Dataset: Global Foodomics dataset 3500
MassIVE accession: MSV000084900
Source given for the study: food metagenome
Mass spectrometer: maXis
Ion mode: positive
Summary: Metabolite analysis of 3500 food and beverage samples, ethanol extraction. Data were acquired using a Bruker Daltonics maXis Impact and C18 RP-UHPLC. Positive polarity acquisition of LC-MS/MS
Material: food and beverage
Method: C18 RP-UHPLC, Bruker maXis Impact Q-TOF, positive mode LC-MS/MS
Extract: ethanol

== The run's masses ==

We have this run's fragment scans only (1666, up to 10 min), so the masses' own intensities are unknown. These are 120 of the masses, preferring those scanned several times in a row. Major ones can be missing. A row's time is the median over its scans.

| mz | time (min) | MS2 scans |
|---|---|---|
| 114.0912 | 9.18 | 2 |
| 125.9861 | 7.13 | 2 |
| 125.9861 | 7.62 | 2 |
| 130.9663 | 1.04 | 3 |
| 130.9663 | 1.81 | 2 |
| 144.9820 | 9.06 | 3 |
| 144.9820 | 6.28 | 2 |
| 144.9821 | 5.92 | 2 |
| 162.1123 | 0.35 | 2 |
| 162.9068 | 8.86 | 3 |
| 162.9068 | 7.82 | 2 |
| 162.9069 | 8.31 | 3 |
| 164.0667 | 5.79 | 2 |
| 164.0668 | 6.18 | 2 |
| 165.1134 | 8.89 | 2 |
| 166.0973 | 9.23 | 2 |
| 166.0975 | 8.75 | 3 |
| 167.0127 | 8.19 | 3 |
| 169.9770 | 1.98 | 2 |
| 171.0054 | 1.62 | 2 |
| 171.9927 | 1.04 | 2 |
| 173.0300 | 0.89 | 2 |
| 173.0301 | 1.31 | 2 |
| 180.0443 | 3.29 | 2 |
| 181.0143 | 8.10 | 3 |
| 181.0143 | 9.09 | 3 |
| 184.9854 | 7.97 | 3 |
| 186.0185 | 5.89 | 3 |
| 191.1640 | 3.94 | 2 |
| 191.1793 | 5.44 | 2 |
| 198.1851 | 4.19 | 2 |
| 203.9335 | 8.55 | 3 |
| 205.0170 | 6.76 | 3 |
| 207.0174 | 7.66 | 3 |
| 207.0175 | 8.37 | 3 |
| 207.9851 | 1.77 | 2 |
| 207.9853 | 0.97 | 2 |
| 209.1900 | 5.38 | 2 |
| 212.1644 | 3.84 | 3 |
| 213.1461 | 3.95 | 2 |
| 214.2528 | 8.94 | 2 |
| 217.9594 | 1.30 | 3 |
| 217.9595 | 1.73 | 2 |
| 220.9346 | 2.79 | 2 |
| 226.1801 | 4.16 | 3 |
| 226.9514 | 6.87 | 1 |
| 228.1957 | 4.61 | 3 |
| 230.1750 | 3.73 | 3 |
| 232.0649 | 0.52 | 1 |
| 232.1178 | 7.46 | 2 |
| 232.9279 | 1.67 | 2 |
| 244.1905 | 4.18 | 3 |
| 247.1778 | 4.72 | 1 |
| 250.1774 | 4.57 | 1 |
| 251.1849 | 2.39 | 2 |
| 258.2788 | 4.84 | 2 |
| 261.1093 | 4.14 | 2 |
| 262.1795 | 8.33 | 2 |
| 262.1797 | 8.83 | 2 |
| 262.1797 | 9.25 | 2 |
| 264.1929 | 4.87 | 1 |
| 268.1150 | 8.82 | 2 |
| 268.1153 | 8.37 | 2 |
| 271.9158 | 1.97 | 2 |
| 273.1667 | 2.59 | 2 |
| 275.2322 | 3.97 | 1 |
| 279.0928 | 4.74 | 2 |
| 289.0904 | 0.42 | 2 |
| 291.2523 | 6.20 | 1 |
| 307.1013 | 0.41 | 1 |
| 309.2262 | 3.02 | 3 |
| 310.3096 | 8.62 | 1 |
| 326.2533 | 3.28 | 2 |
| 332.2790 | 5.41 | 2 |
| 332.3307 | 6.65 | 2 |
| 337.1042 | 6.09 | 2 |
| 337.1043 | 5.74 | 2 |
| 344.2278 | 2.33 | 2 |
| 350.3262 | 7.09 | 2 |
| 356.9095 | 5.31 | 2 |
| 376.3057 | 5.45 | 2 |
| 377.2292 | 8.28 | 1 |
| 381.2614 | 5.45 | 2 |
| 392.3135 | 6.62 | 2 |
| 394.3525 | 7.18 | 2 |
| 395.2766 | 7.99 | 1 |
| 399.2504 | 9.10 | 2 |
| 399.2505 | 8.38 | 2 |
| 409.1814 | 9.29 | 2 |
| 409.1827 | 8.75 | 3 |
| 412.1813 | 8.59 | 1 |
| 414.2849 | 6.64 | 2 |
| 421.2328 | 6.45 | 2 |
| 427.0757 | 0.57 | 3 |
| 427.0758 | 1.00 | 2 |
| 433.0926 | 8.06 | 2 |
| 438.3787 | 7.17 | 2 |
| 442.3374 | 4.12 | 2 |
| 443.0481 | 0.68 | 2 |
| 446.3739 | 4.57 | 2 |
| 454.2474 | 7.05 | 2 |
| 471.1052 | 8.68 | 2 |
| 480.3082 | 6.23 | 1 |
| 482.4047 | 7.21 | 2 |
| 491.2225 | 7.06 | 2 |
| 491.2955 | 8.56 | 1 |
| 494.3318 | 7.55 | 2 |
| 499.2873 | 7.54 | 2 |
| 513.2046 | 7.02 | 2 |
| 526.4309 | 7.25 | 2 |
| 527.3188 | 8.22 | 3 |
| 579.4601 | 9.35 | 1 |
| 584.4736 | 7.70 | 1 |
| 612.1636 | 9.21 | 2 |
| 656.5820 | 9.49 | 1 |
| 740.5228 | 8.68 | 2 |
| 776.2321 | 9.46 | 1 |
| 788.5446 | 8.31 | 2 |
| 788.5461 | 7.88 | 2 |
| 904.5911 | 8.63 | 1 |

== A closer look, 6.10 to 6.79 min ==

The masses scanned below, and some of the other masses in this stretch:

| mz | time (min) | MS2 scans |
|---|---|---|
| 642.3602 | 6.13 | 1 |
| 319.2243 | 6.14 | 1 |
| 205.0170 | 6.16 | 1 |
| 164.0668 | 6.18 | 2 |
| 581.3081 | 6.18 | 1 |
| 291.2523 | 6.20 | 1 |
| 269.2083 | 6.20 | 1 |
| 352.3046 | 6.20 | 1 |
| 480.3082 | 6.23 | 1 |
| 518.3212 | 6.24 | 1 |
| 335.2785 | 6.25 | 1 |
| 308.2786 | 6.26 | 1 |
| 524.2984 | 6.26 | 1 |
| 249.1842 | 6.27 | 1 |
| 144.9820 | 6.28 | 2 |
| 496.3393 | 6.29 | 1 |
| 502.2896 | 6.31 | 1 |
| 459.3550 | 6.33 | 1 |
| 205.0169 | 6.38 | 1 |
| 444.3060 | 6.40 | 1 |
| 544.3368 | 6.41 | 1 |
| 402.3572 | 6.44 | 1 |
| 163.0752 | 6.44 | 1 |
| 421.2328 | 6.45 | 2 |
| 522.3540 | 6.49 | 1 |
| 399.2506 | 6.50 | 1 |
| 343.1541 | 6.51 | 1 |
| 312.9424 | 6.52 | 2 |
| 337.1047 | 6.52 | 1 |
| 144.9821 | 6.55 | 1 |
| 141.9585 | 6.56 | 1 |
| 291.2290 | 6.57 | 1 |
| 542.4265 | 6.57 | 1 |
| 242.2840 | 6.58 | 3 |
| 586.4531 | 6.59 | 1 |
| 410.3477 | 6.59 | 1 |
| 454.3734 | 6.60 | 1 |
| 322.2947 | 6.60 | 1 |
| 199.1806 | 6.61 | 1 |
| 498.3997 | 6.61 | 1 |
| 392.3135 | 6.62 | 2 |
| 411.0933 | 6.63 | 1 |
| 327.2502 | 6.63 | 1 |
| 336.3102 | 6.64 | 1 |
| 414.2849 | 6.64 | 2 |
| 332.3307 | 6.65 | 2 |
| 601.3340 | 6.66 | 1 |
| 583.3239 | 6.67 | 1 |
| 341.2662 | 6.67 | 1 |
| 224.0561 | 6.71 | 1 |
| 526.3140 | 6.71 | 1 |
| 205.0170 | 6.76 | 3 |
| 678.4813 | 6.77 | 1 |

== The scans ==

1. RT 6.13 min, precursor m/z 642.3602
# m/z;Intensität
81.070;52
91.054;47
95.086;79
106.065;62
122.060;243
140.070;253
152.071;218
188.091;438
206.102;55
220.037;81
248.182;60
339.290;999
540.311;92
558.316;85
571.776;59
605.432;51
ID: By mass alone: 152.071 C8H10NO2+, 106.065 C7H8N+, 95.086 C7H11+, 81.070 C6H9+. No confident formula. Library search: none.

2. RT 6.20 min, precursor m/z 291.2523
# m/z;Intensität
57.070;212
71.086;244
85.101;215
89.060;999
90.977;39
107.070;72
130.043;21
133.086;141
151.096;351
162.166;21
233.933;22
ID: Composition C16H35O4+; not identified further. (p = 1.00). Likely class: Organooxygen compounds.
Peaks: 57.070 C4H9+; 71.086 C5H11+; 85.101 C6H13+; 107.070 C4H11O3+ (C12H24O lost); 151.096 C6H15O4+ (C10H20 lost)

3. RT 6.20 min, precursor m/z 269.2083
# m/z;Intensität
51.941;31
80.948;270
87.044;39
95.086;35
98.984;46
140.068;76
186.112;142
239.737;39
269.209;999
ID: No confident formula. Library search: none.

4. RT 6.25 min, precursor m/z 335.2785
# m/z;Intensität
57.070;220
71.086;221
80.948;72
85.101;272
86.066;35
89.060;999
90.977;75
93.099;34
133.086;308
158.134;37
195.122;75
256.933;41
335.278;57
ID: [M+H]+ of C18H38O5; a weak lead is 2-[2-[2-(2-decoxyethoxy)ethoxy]ethoxy]ethanol, CCCCCCCCCCOCCOCCOCCOCCO or something close to it. (p = 0.68). Likely class: Organooxygen compounds.
Peaks: 57.070 C4H9+; 71.086 C5H11+; 85.101 C6H13+; 195.122 C8H19O5+ (C10H20 lost); 335.278 precursor

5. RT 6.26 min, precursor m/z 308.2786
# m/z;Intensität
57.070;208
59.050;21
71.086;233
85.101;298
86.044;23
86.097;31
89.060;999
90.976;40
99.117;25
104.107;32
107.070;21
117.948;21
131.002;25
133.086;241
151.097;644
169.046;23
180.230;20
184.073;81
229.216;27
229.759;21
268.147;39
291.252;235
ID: Likely formula C16H34O4 ([M+NH4]+, ion C16H38NO4+). (p = 0.96).
Peaks: 57.070 C4H9+; 71.086 C5H11+; 85.101 C6H13+; 151.097 C6H15O4+ (C10H23N lost); 291.252 C16H35O4+ (NH3 lost)
Ranked candidates for C16H34O4 [M+NH4]+: 2-[2-(2-decoxyethoxy)ethoxy]ethanol, CCCCCCCCCCOCCOCCOCCO (49%); 2-[2-[2-(8-methylnonoxy)ethoxy]ethoxy]ethanol, CC(C)CCCCCCCOCCOCCOCCO (14%); 2-[2-[2-(3-methylnonoxy)ethoxy]ethoxy]ethanol, CCCCCCC(C)CCOCCOCCOCCO (6%); 2-[2-[2-(7-methylnonoxy)ethoxy]ethoxy]ethanol, CCC(C)CCCCCCOCCOCCOCCO (4%); not listed (27%)

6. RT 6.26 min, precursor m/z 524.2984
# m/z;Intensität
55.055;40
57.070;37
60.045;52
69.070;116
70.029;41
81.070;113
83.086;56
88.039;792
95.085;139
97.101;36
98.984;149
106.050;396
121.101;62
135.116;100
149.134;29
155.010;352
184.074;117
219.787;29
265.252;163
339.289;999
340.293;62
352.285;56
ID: Tentative: LPS 18:1 (C24H46NO9P, [M+H]+). The chain is known only by its carbons and double bonds. Belongs to lysophosphatidylserine.
Peaks: 81.070 C6H9+; 88.039 C3H6NO2+; 98.984 H4O4P+; 106.050 C3H8NO3+; 121.101 C9H13+; 155.010 C3H8O5P+; 265.252 C18H33O+; 339.289 C21H39O3+ (C3H8NO6P lost); 352.285 C21H38NO3+ (C3H9O6P lost)

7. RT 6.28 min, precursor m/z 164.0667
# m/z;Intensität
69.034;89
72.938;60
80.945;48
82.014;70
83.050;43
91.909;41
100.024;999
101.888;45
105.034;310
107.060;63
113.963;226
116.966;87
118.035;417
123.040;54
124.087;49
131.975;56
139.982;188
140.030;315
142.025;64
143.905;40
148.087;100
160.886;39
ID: By mass alone: 69.034 C4H5O+. No confident formula. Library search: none.

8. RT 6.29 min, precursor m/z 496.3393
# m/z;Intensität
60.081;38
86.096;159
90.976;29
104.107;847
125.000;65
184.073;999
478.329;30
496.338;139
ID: Fragments are those of a lysophosphatidylcholine. Mass fits LPC 16:0, C24H50NO7P, as [M+H]+. Branching and the place of the chain on the backbone are not determined.
Peaks: 86.096 C5H12N+; 104.107 C5H14NO+; 125.000 C2H6O4P+; 184.073 C5H15NO4P+; 496.338 precursor

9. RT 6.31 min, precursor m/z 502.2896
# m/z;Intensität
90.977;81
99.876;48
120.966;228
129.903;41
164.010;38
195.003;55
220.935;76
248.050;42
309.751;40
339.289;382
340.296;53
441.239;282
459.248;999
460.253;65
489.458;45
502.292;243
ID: Likely formula C23H46NO7P ([M+Na]+, ion C23H46NNaO7P+). (p = 0.96). Likely class: Glycerophospholipids.
Peaks: 195.003 C3H9NaO6P+; 339.289 C21H39O3+ (C2H7NNaO4P lost); 441.239 C21H39NaO6P+ (C2H7NO lost); 459.248 C21H41NaO7P+ (C2H5N lost); 502.292 precursor

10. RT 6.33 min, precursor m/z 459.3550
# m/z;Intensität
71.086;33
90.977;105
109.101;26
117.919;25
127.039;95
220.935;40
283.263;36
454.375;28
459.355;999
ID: By mass alone: 127.039 C6H7O3+, 109.101 C8H13+, 71.086 C5H11+. No confident formula. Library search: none.

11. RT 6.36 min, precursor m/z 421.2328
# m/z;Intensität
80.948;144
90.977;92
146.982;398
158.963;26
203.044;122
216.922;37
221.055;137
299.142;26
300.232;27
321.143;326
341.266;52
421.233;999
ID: Likely formula C18H39O7P ([M+Na]+, ion C18H39NaO7P+). (p = 0.96). Likely class: Organic phosphoric acids and derivatives.
Peaks: 146.982 C2H5NaO4P+; 203.044 C6H13NaO4P+; 221.055 C6H15NaO5P+; 321.143 C12H27NaO6P+ (C6H12O lost); 341.266 C18H38NaO4+ (HPO3 lost); 421.233 precursor
Ranked candidates for C18H39O7P [M+Na]+: Tri(butoxyethyl)phosphate, CCCCOCCOP(=O)(OCCOCCCC)OCCOCCCC (17%); not listed (83%)

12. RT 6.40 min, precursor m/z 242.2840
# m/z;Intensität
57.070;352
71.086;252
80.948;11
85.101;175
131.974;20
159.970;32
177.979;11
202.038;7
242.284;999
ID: Composition C16H36N+; not identified further. (p = 1.00). Likely class: Organonitrogen compounds.
Peaks: 57.070 C4H9+ (C12H27N lost); 71.086 C5H11+ (C11H25N lost); 85.101 C6H13+ (C10H23N lost); 242.284 precursor

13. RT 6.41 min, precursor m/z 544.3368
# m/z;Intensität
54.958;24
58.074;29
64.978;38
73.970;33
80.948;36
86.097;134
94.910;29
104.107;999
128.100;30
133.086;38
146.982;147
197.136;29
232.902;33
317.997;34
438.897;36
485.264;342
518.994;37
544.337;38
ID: Likely formula C26H52NO7P ([M+Na]+, ion C26H52NNaO7P+). (p = 0.96). Likely class: Glycerophospholipids.
Peaks: 86.097 C5H12N+; 104.107 C5H14NO+; 146.982 C2H5NaO4P+; 485.264 C23H43NaO7P+ (C3H9N lost); 544.337 precursor

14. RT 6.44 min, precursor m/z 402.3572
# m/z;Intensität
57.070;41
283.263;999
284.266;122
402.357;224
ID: [M]+ of C23H48NO4; a weak lead is 2-hexadecanoyloxyethyl-bis(2-hydroxyethyl)-methylazanium, CCCCCCCCCCCCCCCC(=O)OCC[N+](C)(CCO)CCO or something close to it. (p = 0.70).
Peaks: 57.070 C4H9+; 283.263 C18H35O2+ (C5H13NO2 lost); 402.357 precursor

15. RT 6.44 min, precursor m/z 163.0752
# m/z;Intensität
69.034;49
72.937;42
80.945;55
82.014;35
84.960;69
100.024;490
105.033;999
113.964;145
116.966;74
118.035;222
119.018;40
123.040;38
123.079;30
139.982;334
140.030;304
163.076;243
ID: Composition C10H11O2+; not identified further. May be an in-source fragment.

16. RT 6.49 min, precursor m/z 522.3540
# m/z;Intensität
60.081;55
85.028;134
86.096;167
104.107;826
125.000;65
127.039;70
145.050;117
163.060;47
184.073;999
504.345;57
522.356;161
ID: Appears at about the same time as scan 13, and together they fit one molecule, C26H52NO7P, as [M+Na]+ there and [M+H]+ here. Fragments are those of a lysophosphatidylcholine. Mass fits LPC 18:1, C26H52NO7P, as [M+H]+.
Peaks: 60.081 C3H10N+; 85.028 C4H5O2+; 86.096 C5H12N+; 104.107 C5H14NO+; 125.000 C2H6O4P+; 127.039 C6H7O3+; 145.050 C6H9O4+; 184.073 C5H15NO4P+; 504.345 C26H51NO6P+ (H2O lost); 522.356 precursor

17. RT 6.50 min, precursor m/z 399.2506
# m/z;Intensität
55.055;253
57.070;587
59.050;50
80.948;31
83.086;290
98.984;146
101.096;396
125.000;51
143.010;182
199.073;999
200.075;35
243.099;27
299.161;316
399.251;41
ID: Appears at about the same time as scan 11, and the two masses fit one molecule, C18H39O7P, as [M+Na]+ there and [M+H]+ here. [M+H]+ of C18H39O7P: Tri(butoxyethyl)phosphate, CCCCOCCOP(=O)(OCCOCCCC)OCCOCCCC, or an isomer much like it. (p = 0.96).
Peaks: 55.055 C4H7+; 57.070 C4H9+; 59.050 C3H7O+; 83.086 C6H11+; 98.984 H4O4P+; 101.096 C6H13O+; 125.000 C2H6O4P+; 143.010 C2H8O5P+; 199.073 C6H16O5P+; 299.161 C12H28O6P+ (C6H12O lost); 399.251 precursor
Ranked candidates for C18H39O7P [M+H]+: Tri(butoxyethyl)phosphate, CCCCOCCOP(=O)(OCCOCCCC)OCCOCCCC (48%); not listed (52%)

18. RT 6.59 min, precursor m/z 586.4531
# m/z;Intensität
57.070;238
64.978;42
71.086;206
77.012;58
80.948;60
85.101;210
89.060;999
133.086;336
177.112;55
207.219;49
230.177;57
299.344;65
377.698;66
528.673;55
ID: [M+NH4]+ of C29H60O10; a weak lead is CCCCCCCCCCCOCCOCCOCCOCCOCCOCCOCCOCCOCCO or something close to it. (p = 0.52). Likely class: Organooxygen compounds.
Peaks: 57.070 C4H9+; 71.086 C5H11+; 85.101 C6H13+; 89.060 C4H9O2+; 133.086 C6H13O3+; 177.112 C8H17O4+

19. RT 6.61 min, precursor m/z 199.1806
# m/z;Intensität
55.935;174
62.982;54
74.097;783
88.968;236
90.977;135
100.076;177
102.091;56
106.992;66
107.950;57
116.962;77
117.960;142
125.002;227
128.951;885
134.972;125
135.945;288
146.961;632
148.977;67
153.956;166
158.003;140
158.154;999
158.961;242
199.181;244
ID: Ion formula probably C11H23N2O+. Much of the strong signal is not assigned to this ion.

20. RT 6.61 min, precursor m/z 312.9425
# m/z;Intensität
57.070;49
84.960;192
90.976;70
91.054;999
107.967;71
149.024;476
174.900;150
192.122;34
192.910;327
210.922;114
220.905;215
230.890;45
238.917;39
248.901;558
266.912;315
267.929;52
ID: Likely inorganic or metal-containing ion. (p = 0.80)

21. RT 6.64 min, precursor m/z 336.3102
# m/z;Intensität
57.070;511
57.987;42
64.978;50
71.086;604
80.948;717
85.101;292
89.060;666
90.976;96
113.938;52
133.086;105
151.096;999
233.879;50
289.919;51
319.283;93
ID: [M+NH4]+ of C18H38O4; probably Triethylene Glycol Monododecyl Ether, CCCCCCCCCCCCOCCOCCOCCO or a near isomer. (p = 0.75).
Peaks: 57.070 C4H9+; 71.086 C5H11+; 85.101 C6H13+; 151.096 C6H15O4+ (C12H27N lost)

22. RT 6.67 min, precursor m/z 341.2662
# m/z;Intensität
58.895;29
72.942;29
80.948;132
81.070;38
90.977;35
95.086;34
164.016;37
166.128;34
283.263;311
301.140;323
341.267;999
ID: Appears at about the same time as scan 21, and together they fit one molecule, C18H38O4, as [M+NH4]+ there and [M+Na]+ here. That would make the ion C18H38NaO4+.

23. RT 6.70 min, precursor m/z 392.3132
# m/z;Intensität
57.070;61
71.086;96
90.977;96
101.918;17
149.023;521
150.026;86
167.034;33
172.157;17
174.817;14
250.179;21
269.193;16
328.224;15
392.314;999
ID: By mass alone: 71.086 C5H11+, 57.070 C4H9+. No confident formula. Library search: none.

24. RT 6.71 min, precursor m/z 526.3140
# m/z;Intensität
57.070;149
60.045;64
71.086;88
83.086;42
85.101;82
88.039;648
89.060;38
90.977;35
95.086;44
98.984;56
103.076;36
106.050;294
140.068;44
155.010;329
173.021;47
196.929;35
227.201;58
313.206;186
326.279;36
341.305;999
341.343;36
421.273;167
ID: A weak lead: LPS 18:0, C24H48NO9P, [M+H]+. (p = 0.67).
Peaks: 57.070 C4H9+; 60.045 C2H6NO+; 71.086 C5H11+; 83.086 C6H11+; 85.101 C6H13+; 88.039 C3H6NO2+; 95.086 C7H11+; 98.984 H4O4P+; 106.050 C3H8NO3+; 155.010 C3H8O5P+; 173.021 C3H10O6P+; 227.201 C14H27O2+; 341.305 C21H41O3+ (C3H8NO6P lost); 421.273 C21H42O6P+ (C3H7NO3 lost)

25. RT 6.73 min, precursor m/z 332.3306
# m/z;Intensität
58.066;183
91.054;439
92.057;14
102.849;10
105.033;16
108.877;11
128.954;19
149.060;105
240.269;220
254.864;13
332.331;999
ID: [M]+ of C23H42N: Benzyl-dimethyl-tetradecylammonium, CCCCCCCCCCCCCC[N+](C)(C)Cc1ccccc1, or an isomer much like it. (p = 0.95). Likely class: Benzene and substituted derivatives.
Peaks: 58.066 C3H8N+; 91.054 C7H7+; 240.269 C16H34N+ (C7H8 lost); 332.331 precursor

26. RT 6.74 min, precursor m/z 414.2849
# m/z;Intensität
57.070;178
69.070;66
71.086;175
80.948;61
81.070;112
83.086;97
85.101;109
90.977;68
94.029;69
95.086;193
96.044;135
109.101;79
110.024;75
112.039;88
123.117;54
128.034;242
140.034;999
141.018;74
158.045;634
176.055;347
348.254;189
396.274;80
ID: Likely formula C22H39NO6 ([M+H]+, ion C22H40NO6+). (p = 0.76).
Peaks: 57.070 C4H9+; 69.070 C5H9+; 71.086 C5H11+; 81.070 C6H9+; 83.086 C6H11+; 85.101 C6H13+; 94.029 C5H4NO+; 95.086 C7H11+; 96.044 C5H6NO+; 109.101 C8H13+; 110.024 C5H4NO2+; 112.039 C5H6NO2+; 123.117 C9H15+; 128.034 C5H6NO3+; 140.034 C6H6NO3+; 141.018 C6H5O4+; 158.045 C6H8NO4+; 176.055 C6H10NO5+; 348.254 C21H34NO3+; 396.274 C22H38NO5+ (H2O lost)

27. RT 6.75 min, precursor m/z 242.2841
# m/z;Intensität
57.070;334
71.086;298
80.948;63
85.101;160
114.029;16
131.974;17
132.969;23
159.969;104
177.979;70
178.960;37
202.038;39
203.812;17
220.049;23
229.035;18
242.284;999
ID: Composition C16H36N+; not identified further. (p = 1.00). Likely class: Organonitrogen compounds.
Peaks: 57.070 C4H9+ (C12H27N lost); 71.086 C5H11+ (C11H25N lost); 85.101 C6H13+ (C10H23N lost); 242.284 precursor

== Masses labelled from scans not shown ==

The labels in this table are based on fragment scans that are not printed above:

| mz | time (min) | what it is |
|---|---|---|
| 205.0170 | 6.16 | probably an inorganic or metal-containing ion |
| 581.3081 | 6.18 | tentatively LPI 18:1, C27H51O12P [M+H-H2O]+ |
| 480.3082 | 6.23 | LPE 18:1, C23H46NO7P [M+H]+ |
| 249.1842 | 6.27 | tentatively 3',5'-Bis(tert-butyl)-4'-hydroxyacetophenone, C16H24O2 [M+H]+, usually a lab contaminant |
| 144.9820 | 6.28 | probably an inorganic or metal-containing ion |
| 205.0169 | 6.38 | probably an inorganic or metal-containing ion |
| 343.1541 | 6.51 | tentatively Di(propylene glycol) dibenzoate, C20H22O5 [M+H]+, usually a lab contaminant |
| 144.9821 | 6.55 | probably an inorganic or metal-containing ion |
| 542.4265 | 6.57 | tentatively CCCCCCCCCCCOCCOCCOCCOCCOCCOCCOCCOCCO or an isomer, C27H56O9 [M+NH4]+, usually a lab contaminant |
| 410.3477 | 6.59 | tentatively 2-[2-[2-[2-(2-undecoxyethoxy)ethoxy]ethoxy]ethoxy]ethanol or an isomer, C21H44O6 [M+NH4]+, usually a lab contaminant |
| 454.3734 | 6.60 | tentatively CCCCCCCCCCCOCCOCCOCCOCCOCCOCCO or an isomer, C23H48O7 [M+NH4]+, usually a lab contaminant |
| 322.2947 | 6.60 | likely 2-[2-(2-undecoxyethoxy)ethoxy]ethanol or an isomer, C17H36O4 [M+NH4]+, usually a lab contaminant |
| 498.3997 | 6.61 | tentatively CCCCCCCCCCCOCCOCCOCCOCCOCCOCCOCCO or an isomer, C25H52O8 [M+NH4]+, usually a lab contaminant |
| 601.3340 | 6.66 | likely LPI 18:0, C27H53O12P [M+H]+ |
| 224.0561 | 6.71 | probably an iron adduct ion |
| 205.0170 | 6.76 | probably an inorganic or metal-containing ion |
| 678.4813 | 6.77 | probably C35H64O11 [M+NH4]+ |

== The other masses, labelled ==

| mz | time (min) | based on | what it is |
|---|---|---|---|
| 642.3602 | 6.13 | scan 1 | unassigned |
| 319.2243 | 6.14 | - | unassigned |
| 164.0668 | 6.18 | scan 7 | unassigned |
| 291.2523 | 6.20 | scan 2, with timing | probably [M+H]+ of the molecule that gives 308.2786 (C16H34O4) |
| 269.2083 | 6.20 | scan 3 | unassigned |
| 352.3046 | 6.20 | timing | probably [M+NH4]+ of the molecule that gives 335.2785 (C18H38O5), usually a lab contaminant |
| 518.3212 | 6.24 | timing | probably [M+Na]+ of the molecule that gives 496.3393 (LPC 16:0) |
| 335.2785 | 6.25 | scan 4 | tentatively 2-[2-[2-(2-decoxyethoxy)ethoxy]ethoxy]ethanol or an isomer, C18H38O5 [M+H]+, usually a lab contaminant |
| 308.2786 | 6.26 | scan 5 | probably C16H34O4 [M+NH4]+ |
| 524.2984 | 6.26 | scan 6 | tentatively LPS 18:1 or an isomer, C24H46NO9P [M+H]+ |
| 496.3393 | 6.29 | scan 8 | LPC 16:0, C24H50NO7P [M+H]+ |
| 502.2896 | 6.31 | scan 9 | probably C23H46NO7P [M+Na]+ |
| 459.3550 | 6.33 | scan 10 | unassigned |
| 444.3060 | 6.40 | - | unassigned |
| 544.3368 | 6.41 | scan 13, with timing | probably [M+Na]+ of the molecule that gives 522.3540 (LPC 18:1) |
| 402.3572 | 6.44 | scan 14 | tentatively 2-hexadecanoyloxyethyl-bis(2-hydroxyethyl)-methylazanium or an isomer, C23H48NO4 [M]+, usually a lab contaminant |
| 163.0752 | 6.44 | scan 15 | probably C10H11O2+ |
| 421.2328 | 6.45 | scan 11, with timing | probably [M+Na]+ of the molecule that gives 399.2506 (Tri(butoxyethyl)phosphate or an isomer), usually a lab contaminant |
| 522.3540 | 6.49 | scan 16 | LPC 18:1, C26H52NO7P [M+H]+ |
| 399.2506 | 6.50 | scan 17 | Tri(butoxyethyl)phosphate or an isomer, C18H39O7P [M+H]+, usually a lab contaminant |
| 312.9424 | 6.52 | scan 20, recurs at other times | probably an inorganic or metal-containing ion (perhaps background, or a peak's tail) |
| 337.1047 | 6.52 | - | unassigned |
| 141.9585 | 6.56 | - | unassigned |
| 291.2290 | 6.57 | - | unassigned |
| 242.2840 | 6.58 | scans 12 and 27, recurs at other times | C16H36N+ (perhaps background, or a peak's tail) |
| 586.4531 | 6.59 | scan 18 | tentatively CCCCCCCCCCCOCCOCCOCCOCCOCCOCCOCCOCCOCCO or an isomer, C29H60O10 [M+NH4]+, usually a lab contaminant |
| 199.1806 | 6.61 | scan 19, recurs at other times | tentatively C11H23N2O+ (the spectrum may be mixed) (perhaps background, or a peak's tail) |
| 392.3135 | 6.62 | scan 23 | unassigned |
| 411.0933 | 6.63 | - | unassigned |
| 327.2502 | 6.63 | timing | probably [M+Na]+ of the molecule that gives 322.2947 (likely 2-[2-(2-undecoxyethoxy)ethoxy]ethanol or an isomer), usually a lab contaminant |
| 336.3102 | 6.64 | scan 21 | likely Triethylene Glycol Monododecyl Ether or an isomer, C18H38O4 [M+NH4]+, usually a lab contaminant |
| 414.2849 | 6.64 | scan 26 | probably C22H39NO6 [M+H]+ |
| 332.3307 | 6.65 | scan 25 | Benzyl-dimethyl-tetradecylammonium or an isomer, C23H42N [M]+, usually a lab contaminant |
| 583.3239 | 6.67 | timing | probably [M+H-H2O]+ of the molecule that gives 601.3340 (likely LPI 18:0) |
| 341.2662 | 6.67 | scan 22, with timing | probably [M+Na]+ of the molecule that gives 336.3102 (likely Triethylene Glycol Monododecyl Ether or an isomer), usually a lab contaminant |
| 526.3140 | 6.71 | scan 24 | tentatively LPS 18:0, C24H48NO9P [M+H]+ |

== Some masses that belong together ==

- At 6.25 min, 2 masses probably come from one molecule, tentatively 2-[2-[2-(2-decoxyethoxy)ethoxy]ethoxy]ethanol or an isomer (C18H38O5), usually a lab contaminant: 335.2785 [M+H]+ and 352.3046 [M+NH4]+.
- At 6.26 min, 2 masses probably come from one molecule, C16H34O4: 308.2786 [M+NH4]+ and 291.2523 [M+H]+.
- At 6.29 min, 2 masses probably come from one molecule, LPC 16:0 (C24H50NO7P): 496.3393 [M+H]+ and 518.3212 [M+Na]+.
- At 6.49 min, 2 masses probably come from one molecule, LPC 18:1 (C26H52NO7P): 522.3540 [M+H]+ and 544.3368 [M+Na]+.
- At 6.50 min, 2 masses probably come from one molecule, Tri(butoxyethyl)phosphate or an isomer (C18H39O7P), usually a lab contaminant: 399.2506 [M+H]+ and 421.2328 [M+Na]+.
- At 6.60 min, 2 masses probably come from one molecule, likely 2-[2-(2-undecoxyethoxy)ethoxy]ethanol or an isomer (C17H36O4), usually a lab contaminant: 322.2947 [M+NH4]+ and 327.2502 [M+Na]+.
- At 6.64 min, 2 masses probably come from one molecule, likely Triethylene Glycol Monododecyl Ether or an isomer (C18H38O4), usually a lab contaminant: 336.3102 [M+NH4]+ and 341.2662 [M+Na]+.
- At 6.66 min, 2 masses probably come from one molecule, likely LPI 18:0 (C27H53O12P): 601.3340 [M+H]+ and 583.3239 [M+H-H2O]+.